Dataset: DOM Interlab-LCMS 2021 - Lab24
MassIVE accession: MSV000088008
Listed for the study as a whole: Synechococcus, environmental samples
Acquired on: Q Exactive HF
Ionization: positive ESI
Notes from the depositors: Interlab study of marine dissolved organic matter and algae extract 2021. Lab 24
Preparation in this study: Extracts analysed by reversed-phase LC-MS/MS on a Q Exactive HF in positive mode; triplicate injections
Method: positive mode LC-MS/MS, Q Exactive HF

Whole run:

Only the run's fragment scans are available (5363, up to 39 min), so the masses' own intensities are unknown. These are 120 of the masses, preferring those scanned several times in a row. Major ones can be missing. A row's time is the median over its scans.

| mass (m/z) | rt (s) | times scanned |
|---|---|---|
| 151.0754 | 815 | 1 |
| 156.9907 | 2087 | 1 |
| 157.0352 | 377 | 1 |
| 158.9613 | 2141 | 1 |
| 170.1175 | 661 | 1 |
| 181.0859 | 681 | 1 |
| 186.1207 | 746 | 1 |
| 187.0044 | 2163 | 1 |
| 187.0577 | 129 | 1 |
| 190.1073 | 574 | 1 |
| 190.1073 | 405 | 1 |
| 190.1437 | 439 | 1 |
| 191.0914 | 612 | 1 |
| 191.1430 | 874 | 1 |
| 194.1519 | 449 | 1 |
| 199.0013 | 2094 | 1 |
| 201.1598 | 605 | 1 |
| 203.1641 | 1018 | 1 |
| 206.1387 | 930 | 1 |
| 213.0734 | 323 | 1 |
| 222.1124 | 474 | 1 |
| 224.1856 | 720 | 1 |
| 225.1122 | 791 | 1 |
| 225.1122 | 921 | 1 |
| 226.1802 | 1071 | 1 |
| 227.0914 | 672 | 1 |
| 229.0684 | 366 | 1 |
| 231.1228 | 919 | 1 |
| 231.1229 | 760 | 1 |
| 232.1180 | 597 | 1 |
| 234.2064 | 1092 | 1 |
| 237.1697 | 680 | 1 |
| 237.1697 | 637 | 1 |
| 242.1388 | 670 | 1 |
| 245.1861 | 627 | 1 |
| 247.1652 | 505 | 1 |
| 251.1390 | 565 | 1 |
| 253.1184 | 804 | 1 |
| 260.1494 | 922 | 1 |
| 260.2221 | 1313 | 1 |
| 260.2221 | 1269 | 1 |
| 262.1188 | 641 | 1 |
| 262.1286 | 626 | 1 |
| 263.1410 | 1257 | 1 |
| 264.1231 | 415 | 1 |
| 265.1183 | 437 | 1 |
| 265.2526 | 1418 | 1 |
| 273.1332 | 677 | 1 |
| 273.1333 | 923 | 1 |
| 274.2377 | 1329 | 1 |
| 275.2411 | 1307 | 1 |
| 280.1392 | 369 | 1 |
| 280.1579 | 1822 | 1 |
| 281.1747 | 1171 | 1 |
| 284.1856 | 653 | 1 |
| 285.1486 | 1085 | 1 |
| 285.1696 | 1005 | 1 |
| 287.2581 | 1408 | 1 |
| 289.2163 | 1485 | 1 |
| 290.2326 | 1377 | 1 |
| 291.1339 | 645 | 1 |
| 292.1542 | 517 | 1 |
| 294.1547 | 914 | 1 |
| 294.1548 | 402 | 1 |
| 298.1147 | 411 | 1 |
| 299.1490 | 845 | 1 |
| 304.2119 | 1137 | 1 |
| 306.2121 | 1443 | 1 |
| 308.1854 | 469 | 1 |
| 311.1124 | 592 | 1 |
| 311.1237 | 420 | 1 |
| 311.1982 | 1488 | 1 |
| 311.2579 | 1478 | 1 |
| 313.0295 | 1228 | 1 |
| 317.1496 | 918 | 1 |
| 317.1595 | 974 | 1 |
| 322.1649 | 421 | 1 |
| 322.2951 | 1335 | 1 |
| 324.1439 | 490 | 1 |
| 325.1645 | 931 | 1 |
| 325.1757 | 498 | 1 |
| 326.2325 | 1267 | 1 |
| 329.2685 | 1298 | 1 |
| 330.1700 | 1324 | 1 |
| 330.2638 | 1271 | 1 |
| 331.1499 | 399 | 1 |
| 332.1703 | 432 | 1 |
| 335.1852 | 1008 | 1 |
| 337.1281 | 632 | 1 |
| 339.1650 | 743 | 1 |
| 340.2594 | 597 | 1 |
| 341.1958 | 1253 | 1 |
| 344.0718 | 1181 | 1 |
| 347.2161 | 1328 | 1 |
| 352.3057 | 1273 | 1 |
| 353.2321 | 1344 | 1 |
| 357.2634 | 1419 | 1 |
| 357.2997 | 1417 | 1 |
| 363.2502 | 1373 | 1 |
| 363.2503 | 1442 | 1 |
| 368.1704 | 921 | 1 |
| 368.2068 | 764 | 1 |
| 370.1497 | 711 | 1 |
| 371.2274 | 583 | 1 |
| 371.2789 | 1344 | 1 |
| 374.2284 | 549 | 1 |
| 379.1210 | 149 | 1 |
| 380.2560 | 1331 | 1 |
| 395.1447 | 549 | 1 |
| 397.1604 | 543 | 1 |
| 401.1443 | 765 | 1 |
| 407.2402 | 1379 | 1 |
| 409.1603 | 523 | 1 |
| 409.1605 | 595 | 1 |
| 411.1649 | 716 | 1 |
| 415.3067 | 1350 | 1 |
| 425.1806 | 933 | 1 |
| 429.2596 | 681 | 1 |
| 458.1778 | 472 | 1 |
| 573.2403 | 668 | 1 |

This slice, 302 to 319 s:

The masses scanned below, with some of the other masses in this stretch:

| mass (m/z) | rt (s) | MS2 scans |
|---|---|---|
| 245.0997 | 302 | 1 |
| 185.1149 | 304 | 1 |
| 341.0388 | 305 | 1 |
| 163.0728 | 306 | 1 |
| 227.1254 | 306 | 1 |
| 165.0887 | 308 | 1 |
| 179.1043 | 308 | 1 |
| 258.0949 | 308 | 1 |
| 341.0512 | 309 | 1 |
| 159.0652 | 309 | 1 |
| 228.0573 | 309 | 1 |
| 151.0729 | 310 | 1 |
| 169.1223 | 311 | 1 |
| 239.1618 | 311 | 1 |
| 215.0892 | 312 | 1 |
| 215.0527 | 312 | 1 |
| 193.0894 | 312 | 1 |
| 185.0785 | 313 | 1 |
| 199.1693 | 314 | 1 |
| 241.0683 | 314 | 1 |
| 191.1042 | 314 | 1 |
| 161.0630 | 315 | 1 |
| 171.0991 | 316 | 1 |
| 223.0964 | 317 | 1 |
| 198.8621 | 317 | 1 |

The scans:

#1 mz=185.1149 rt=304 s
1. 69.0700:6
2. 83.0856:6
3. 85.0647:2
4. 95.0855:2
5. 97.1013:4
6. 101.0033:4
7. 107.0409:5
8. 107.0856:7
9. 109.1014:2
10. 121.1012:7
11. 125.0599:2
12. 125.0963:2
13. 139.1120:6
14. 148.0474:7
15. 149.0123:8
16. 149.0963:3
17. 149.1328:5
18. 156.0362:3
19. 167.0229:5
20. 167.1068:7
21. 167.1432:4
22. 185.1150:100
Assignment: Ion formula C8H18NaO3+; adduct and structure open.

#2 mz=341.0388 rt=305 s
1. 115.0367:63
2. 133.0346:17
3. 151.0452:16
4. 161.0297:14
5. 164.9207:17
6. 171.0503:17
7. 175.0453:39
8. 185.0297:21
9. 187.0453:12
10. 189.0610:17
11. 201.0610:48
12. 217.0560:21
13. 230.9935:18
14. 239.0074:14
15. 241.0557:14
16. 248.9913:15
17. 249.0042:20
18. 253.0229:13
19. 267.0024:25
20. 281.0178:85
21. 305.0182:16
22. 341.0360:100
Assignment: Losses from the precursor: 2 H2O to 305.0182, C2H4O2 to 281.0178. No confident formula. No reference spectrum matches.

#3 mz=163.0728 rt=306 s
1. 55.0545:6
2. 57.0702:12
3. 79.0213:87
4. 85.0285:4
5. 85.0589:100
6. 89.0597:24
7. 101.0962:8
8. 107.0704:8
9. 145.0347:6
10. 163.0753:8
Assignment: C10H11O2+; most likely C10H10O2 as [M+H]+. No structure assigned. Some main peaks are unassigned, so the spectrum may be mixed.

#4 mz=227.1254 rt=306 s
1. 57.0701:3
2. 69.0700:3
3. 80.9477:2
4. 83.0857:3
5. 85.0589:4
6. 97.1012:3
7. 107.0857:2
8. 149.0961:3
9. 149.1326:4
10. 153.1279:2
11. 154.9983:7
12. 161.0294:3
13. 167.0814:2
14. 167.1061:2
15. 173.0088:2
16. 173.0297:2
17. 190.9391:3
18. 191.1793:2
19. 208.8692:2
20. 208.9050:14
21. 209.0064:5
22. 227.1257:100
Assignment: Best ion formula, uncertain: C10H20NaO4+.

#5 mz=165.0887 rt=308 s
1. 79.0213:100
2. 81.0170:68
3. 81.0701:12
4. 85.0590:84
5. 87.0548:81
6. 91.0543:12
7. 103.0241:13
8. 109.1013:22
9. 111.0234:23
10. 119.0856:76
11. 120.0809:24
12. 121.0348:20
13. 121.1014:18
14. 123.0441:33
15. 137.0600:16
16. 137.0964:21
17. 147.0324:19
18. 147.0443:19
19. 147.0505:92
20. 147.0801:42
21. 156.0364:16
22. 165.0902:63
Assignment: By mass alone: 147.0801 C10H11O+, 120.0809 C8H10N+, 109.1013 C8H13+, 91.0543 C7H7+, 81.0701 C6H9+. Commonly read as 120.0809 (phenylalanine immonium), though other structures fit. No confident formula. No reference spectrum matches.

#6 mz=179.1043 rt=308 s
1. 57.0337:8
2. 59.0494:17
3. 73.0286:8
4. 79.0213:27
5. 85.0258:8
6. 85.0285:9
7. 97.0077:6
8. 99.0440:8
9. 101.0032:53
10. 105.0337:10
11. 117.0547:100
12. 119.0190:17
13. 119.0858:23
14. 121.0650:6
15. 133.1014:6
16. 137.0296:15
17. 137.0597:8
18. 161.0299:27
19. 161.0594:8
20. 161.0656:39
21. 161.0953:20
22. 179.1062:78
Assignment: C11H15O2+; most likely C11H14O2 as [M+H]+. No structure assigned.

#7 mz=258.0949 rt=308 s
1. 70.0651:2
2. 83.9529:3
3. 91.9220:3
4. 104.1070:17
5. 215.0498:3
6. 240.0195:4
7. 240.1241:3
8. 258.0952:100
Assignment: [M+Na]+ of C9H17NO6; a weak lead is Methyl 2-acetamido-2-deoxy-glucopyranoside, COC1OC(CO)C(O)C(O)C1NC(C)=O or something close to it. Another ion of the same compound would help confirm this.
Annotated peaks: 70.0651 = C4H8N+ (C5H9NaO6 lost) | 104.1070 = C5H14NO+ (C4H3NaO5 lost) | 258.0952 = C9H17NNaO6+ (precursor)

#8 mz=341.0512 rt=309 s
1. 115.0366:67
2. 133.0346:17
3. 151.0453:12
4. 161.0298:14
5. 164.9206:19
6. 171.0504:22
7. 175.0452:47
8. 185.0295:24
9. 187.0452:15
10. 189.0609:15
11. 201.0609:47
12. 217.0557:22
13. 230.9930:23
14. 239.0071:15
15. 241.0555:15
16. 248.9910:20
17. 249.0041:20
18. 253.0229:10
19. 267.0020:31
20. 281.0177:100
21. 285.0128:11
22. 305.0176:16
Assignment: Best ion formula, uncertain: C9H18NaO10S+.

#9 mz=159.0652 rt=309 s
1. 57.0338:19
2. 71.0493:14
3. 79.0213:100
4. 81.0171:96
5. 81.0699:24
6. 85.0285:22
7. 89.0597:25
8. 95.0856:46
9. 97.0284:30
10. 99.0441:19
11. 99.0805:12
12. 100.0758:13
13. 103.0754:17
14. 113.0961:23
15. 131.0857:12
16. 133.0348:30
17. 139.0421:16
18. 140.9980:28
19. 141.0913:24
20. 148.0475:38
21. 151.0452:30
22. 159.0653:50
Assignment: C7H11O4+; most likely C7H10O4 as [M+H]+. No structure assigned.

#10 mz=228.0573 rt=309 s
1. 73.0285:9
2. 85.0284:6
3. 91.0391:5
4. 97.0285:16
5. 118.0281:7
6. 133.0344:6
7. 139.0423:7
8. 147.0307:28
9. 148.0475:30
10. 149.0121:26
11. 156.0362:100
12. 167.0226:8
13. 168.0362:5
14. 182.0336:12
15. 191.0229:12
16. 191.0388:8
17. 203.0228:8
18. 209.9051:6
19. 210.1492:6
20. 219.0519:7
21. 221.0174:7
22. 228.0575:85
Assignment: By mass alone: 91.0391 C3H7O3+, 73.0285 C3H5O2+. No confident formula. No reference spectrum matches.

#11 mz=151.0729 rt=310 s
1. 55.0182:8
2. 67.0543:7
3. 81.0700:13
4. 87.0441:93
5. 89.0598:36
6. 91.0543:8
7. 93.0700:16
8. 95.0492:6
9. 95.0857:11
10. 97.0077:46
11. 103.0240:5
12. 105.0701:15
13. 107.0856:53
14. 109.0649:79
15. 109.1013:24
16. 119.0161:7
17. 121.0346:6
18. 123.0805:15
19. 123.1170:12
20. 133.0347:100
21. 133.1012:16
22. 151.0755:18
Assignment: Ion formula C9H11O2+; adduct and structure open.
Annotated peaks: 55.0182 = C3H3O+ (C6H8O lost) | 67.0543 = C5H7+ (C4H4O2 lost) | 81.0700 = C6H9+ (C3H2O2 lost) | 87.0441 = C4H7O2+ (C5H4 lost) | 91.0543 = C7H7+ (C2H4O2 lost) | 93.0700 = C7H9+ (C2H2O2 lost) | 95.0492 = C6H7O+ (C3H4O lost) | 95.0857 = C7H11+ (C2O2 lost) | 105.0701 = C8H9+ (CH2O2 lost) | 107.0856 = C8H11+ (CO2 lost) | 109.0649 = C7H9O+ (C2H2O lost) | 123.0805 = C8H11O+ (CO lost) | 151.0755 = C9H11O2+ (precursor)

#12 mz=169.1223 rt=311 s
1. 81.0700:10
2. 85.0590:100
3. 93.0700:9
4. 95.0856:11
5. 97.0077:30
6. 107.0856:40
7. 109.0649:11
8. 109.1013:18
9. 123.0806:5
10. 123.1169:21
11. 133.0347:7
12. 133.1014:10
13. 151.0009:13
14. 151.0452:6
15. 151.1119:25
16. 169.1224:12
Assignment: C10H17O2+; most likely C10H16O2 as [M+H]+. No structure assigned.

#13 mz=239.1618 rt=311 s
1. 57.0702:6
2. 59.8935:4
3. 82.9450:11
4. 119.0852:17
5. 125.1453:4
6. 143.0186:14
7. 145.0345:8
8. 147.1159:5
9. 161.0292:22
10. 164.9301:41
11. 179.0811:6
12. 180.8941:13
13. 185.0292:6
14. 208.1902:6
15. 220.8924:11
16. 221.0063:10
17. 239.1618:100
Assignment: Best ion formula, uncertain: C12H24NaO3+. Another ion of the same compound would help confirm this.

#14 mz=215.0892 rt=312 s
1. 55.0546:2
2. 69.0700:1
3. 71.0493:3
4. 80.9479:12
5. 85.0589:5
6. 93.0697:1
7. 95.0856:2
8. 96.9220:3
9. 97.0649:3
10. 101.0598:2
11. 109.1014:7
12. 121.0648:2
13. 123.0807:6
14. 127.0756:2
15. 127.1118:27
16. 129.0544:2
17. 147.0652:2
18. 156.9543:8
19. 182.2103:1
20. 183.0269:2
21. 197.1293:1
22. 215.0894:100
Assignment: Best ion formula, uncertain: C8H16NaO5+. This spectrum alone may not be enough to confirm it.
Annotated peaks: 55.0546 = C4H7+ (C4H9NaO5 lost) | 69.0700 = C5H9+ (C3H7NaO5 lost) | 71.0493 = C4H7O+ (C4H9NaO4 lost) | 93.0697 = C7H9+ | 95.0856 = C7H11+ | 97.0649 = C6H9O+ | 101.0598 = C5H9O2+ (C3H7NaO3 lost) | 121.0648 = C8H9O+ | 123.0807 = C8H11O+ | 127.0756 = C7H11O2+ | 129.0544 = C6H9O3+ | 147.0652 = C6H11O4+ (C2H5NaO lost) | 215.0894 = C8H16NaO5+ (precursor)

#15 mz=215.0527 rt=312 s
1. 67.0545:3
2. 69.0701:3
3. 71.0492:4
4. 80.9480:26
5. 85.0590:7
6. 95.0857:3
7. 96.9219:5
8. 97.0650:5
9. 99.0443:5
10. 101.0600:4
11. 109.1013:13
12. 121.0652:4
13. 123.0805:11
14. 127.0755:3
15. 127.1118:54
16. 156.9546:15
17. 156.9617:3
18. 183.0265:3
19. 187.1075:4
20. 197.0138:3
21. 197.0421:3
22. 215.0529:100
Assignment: Best ion formula, uncertain: C7H12NaO6+.

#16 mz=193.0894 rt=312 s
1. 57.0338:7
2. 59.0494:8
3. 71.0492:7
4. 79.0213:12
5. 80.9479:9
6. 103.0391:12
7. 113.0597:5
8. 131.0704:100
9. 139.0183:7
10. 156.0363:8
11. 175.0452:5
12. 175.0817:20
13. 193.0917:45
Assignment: Best ion formula, uncertain: C8H17O3S+.
Annotated peaks: 57.0338 = C3H5O+ (C5H12O2S lost) | 59.0494 = C3H7O+ (C5H10O2S lost) | 71.0492 = C4H7O+ (C4H10O2S lost) | 79.0213 = C2H7OS+ (C6H10O2 lost) | 103.0391 = C4H7O3+ (C4H10S lost) | 113.0597 = C6H9O2+ | 131.0704 = C6H11O3+ (C2H6S lost) | 193.0917 = C8H17O3S+ (precursor)

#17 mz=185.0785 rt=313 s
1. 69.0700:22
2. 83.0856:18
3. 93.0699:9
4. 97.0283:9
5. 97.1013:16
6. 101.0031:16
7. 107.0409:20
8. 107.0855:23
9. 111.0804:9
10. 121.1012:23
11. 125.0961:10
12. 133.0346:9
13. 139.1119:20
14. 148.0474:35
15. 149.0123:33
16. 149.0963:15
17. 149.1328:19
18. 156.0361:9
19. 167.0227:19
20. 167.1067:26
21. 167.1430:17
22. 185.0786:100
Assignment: Best ion formula, uncertain: C7H14NaO4+.

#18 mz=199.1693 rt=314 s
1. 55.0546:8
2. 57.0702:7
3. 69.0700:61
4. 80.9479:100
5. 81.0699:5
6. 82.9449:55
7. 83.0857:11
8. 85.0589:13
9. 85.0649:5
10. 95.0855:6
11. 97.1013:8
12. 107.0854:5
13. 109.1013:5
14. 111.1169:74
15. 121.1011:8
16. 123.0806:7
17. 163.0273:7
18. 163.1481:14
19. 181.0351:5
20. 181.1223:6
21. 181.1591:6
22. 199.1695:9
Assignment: Ion formula C12H23O2+; adduct and structure open.

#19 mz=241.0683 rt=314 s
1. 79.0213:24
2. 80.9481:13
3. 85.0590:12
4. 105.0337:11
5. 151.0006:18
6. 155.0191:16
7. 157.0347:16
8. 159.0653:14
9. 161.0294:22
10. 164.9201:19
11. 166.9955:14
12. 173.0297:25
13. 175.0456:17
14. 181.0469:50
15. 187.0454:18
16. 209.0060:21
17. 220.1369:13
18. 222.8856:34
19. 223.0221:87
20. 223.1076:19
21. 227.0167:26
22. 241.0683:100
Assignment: Ion formula C9H14NaO6+; adduct and structure open.

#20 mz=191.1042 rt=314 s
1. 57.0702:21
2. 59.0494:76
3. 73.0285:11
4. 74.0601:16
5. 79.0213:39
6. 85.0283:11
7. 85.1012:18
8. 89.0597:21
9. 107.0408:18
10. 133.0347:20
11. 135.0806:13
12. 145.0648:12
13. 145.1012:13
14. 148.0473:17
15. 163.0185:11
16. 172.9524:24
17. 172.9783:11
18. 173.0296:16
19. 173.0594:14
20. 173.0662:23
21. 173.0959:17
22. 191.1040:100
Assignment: Best ion formula, uncertain: C10H16NaO2+. This scan alone may not settle the call.

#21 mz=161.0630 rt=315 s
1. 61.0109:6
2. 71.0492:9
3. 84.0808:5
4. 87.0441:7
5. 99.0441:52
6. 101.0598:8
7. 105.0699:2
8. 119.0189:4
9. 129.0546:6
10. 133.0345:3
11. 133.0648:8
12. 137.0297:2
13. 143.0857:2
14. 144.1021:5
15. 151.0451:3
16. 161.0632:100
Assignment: Best ion formula, uncertain: C7H13O2S+. This spectrum alone may not be enough to confirm it.
Annotated peaks: 61.0109 = C2H5S+ (C5H8O2 lost) | 71.0492 = C4H7O+ (C3H6OS lost) | 87.0441 = C4H7O2+ (C3H6S lost) | 99.0441 = C5H7O2+ (C2H6S lost) | 101.0598 = C5H9O2+ (C2H4S lost) | 161.0632 = C7H13O2S+ (precursor)

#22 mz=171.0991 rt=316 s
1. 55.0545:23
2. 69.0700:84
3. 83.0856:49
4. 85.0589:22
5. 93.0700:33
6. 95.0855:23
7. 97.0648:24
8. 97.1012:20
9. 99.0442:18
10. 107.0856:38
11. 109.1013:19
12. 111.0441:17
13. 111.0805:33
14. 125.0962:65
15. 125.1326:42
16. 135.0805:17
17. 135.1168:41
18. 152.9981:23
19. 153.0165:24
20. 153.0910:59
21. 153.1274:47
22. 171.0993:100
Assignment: By mass alone: 111.0441 C6H7O2+, 99.0442 C5H7O2+, 97.0648 C6H9O+. No confident formula. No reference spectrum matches.

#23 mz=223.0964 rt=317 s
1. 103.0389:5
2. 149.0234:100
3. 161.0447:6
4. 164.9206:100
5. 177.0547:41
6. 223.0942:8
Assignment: [M+H]+ of C12H14O4, probably Diethyl phthalate, CCOC(=O)c1ccccc1C(=O)OCC.
Candidates for C12H14O4 [M+H]+, with the chance of each: Diethyl phthalate, CCOC(=O)c1ccccc1C(=O)OCC 78% | none of these 22%
Annotated peaks: 103.0389 = C4H7O3+ (C8H8O lost) | 149.0234 = C8H5O3+ (C4H10O lost) | 177.0547 = C10H9O3+ (C2H6O lost) | 223.0942 = C12H15O4+ (precursor)

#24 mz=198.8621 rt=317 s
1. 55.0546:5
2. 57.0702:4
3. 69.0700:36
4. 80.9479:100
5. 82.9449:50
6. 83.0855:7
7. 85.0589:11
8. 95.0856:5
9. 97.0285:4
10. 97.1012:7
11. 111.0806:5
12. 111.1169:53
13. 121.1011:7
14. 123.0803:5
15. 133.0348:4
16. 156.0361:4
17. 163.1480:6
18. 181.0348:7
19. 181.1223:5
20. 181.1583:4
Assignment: No confident formula. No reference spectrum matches.

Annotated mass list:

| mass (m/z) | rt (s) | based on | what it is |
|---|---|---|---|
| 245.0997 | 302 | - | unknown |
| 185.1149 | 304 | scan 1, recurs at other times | probably C8H18NaO3+ (perhaps background, or a peak's tail) |
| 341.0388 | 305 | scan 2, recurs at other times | unknown (perhaps background, or a peak's tail) |
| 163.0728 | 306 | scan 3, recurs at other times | probably C10H10O2 [M+H]+ (the spectrum may be mixed) (perhaps background, or a peak's tail) |
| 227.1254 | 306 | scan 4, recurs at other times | tentatively C10H20NaO4+ (perhaps background, or a peak's tail) |
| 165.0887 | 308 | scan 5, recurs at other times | unknown (perhaps background, or a peak's tail) |
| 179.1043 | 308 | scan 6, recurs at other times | probably C11H14O2 [M+H]+ (perhaps background, or a peak's tail) |
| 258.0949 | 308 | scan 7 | tentatively Methyl 2-acetamido-2-deoxy-glucopyranoside or an isomer, C9H17NO6 [M+Na]+ |
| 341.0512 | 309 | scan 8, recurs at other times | tentatively C9H18NaO10S+ (perhaps background, or a peak's tail) |
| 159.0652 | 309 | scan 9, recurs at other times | probably C7H10O4 [M+H]+ (perhaps background, or a peak's tail) |
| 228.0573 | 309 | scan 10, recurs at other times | unknown (perhaps background, or a peak's tail) |
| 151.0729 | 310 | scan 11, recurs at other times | C9H11O2+ (perhaps background, or a peak's tail) |
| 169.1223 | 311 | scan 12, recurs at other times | probably C10H16O2 [M+H]+ (perhaps background, or a peak's tail) |
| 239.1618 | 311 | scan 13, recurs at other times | tentatively C12H24NaO3+ (perhaps background, or a peak's tail) |
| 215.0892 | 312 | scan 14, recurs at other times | tentatively C8H16NaO5+ (perhaps background, or a peak's tail) |
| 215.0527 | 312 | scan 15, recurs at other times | tentatively C7H12NaO6+ (perhaps background, or a peak's tail) |
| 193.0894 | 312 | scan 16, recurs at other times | tentatively C8H17O3S+ (perhaps background, or a peak's tail) |
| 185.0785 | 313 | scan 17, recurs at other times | tentatively C7H14NaO4+ (perhaps background, or a peak's tail) |
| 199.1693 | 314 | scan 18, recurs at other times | probably C12H23O2+ (perhaps background, or a peak's tail) |
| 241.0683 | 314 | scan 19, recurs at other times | probably C9H14NaO6+ (perhaps background, or a peak's tail) |
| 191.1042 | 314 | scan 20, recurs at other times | tentatively C10H16NaO2+ (perhaps background, or a peak's tail) |
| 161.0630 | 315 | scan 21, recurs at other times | tentatively C7H13O2S+ (perhaps background, or a peak's tail) |
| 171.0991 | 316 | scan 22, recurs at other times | unknown (perhaps background, or a peak's tail) |
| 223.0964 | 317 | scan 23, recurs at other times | likely Diethyl phthalate, C12H14O4 [M+H]+, usually a lab contaminant (perhaps background, or a peak's tail) |
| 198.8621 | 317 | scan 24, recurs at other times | unknown (perhaps background, or a peak's tail) |